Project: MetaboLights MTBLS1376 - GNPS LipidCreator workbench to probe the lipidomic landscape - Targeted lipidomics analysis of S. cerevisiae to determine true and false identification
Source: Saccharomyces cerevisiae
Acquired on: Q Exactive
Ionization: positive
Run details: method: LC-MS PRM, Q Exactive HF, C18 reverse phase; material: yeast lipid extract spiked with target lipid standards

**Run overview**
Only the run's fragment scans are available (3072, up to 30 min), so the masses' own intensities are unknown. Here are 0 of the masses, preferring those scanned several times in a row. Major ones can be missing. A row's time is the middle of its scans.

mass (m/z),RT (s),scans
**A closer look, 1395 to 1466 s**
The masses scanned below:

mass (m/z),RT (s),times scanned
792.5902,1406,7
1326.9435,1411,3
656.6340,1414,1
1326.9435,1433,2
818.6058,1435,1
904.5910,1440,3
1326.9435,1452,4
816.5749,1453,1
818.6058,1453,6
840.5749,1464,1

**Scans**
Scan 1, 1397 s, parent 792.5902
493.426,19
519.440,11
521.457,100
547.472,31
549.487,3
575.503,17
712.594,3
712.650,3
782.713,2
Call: Tentative composition C46H83NO7P+. This ion alone may not settle the call. (p = 0.73).
Peaks: 493.426 = C31H57O4+; 519.440 = C33H59O4+; 521.457 = C33H61O4+; 547.472 = C35H63O4+; 575.503 = C37H67O4+

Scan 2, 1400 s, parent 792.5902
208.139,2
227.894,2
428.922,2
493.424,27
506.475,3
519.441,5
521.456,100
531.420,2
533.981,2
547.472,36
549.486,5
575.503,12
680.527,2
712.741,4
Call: Tentative composition C46H83NO7P+. This ion alone may not settle the call. (p = 0.73).
Peaks: 493.424 = C31H57O4+; 519.441 = C33H59O4+; 521.456 = C33H61O4+; 547.472 = C35H63O4+; 575.503 = C37H67O4+

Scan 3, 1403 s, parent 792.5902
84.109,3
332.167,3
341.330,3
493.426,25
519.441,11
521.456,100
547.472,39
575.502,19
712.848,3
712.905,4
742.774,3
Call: A weak lead: PC 38:4, C46H84NO8P, [M+H-H2O]+. A better scan would help confirm this. (p = 0.69).
Peaks: 493.426 = C31H57O4+; 519.441 = C33H59O4+; 521.456 = C33H61O4+; 547.472 = C35H63O4+; 575.502 = C37H67O4+

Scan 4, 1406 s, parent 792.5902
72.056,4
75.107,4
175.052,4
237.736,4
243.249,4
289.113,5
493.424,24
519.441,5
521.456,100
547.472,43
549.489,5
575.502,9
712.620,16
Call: A weak lead: PC 38:4, C46H84NO8P, [M+H-H2O]+. A better scan would help confirm this. (p = 0.69).
Peaks: 175.052 = C7H12O3P+; 493.424 = C31H57O4+; 519.441 = C33H59O4+; 521.456 = C33H61O4+; 547.472 = C35H63O4+; 549.489 = C35H65O4+

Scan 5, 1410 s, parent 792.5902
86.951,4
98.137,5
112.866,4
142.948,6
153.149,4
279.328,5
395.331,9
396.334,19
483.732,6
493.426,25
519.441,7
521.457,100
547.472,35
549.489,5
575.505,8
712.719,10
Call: A weak lead: PC 38:4, C46H84NO8P, [M+H-H2O]+. A better scan would help confirm this. (p = 0.69).
Peaks: 395.331 = C28H43O+; 493.426 = C31H57O4+; 519.441 = C33H59O4+; 521.457 = C33H61O4+; 547.472 = C35H63O4+; 549.489 = C35H65O4+; 575.505 = C37H67O4+

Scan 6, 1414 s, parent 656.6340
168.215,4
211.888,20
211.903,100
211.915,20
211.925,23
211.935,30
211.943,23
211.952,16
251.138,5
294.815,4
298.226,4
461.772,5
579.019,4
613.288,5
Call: Likely inorganic or metal-containing ion. A better scan would help confirm this. (p = 0.78)

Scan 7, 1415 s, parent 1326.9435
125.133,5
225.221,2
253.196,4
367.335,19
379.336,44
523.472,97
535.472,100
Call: Tentative composition C70H138NO17P2+. Much of the strong signal is not assigned to this ion.

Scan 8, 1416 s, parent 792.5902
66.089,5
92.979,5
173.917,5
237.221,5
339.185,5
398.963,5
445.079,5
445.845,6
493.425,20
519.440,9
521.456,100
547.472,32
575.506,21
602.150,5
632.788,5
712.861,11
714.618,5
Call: A weak lead: PC 38:4, C46H84NO8P, [M+H-H2O]+. A better scan would help confirm this. (p = 0.69).
Peaks: 237.221 = C16H29O+; 493.425 = C31H57O4+; 519.440 = C33H59O4+; 521.456 = C33H61O4+; 547.472 = C35H63O4+; 575.506 = C37H67O4+

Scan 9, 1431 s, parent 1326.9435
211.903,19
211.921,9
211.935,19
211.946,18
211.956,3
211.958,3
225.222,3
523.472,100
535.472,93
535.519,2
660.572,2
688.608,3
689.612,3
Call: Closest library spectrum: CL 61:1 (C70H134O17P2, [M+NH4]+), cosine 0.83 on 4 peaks; too weak to name it.

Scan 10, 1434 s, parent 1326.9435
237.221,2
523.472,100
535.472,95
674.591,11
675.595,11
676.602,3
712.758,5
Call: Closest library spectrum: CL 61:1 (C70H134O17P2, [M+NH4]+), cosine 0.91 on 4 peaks; too weak to name it.

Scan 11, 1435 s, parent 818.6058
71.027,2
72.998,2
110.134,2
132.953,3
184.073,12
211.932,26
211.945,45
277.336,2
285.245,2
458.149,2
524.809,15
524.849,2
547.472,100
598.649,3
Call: Probably PC O-40:7, C48H84NO7P, as [M+H]+. (p = 0.74).
Peaks: 547.472 = C35H63O4+

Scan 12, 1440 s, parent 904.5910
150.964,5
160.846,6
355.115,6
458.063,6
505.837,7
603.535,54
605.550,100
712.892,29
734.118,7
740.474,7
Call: A weak lead: PI 38:4, C47H83O13P, [M+NH4]+. (p = 0.52).
Peaks: 355.115 = C13H24O9P+; 603.535 = C39H71O4+; 605.550 = C39H73O4+

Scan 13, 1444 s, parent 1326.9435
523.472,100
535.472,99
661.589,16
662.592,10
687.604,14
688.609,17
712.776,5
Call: Tentative composition C70H138NO17P2+. Much of the strong signal is not assigned to this ion.

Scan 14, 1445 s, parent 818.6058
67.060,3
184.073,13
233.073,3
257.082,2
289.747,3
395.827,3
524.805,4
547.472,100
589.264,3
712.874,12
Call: Probably PC O-40:7, C48H84NO7P, as [M+H]+. A better scan would help confirm this. (p = 0.70).
Peaks: 547.472 = C35H63O4+

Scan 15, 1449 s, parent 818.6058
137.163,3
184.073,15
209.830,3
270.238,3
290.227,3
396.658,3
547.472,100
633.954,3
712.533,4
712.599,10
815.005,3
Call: A weak lead: PC O-40:7, C48H84NO7P, [M+H]+. (p = 0.63).
Peaks: 547.472 = C35H63O4+

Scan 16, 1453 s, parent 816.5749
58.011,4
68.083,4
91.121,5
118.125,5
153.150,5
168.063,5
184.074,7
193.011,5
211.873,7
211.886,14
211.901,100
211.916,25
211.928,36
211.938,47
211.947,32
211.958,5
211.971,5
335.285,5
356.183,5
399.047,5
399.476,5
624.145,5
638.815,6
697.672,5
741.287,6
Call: Tentative composition C44H83NO10P+. The call may need more than this one scan. Much of the strong signal is not assigned to this ion.

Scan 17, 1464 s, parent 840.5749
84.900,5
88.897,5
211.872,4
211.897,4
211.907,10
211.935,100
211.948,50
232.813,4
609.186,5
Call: Tentative composition C46H83NO10P+.

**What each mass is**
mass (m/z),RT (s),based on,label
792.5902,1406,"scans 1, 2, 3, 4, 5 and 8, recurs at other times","tentatively PC 38:4, C46H84NO8P [M+H-H2O]+ (perhaps background, or a peak's tail)"
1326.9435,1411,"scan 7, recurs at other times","tentatively C70H138NO17P2+ (the spectrum may be mixed) (perhaps background, or a peak's tail)"
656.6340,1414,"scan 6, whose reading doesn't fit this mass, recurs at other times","unassigned (perhaps background, or a peak's tail)"
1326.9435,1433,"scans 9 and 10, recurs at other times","unassigned (perhaps background, or a peak's tail)"
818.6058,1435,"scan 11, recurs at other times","likely PC O-40:7, C48H84NO7P [M+H]+ (perhaps background, or a peak's tail)"
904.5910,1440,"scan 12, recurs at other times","tentatively PI 38:4, C47H83O13P [M+NH4]+ (perhaps background, or a peak's tail)"
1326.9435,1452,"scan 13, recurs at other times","tentatively C70H138NO17P2+ (the spectrum may be mixed) (perhaps background, or a peak's tail)"
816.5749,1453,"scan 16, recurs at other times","tentatively C44H83NO10P+ (the spectrum may be mixed) (perhaps background, or a peak's tail)"
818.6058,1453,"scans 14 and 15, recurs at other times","likely PC O-40:7, C48H84NO7P [M+H]+ (perhaps background, or a peak's tail)"
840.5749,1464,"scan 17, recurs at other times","tentatively C46H83NO10P+ (perhaps background, or a peak's tail)"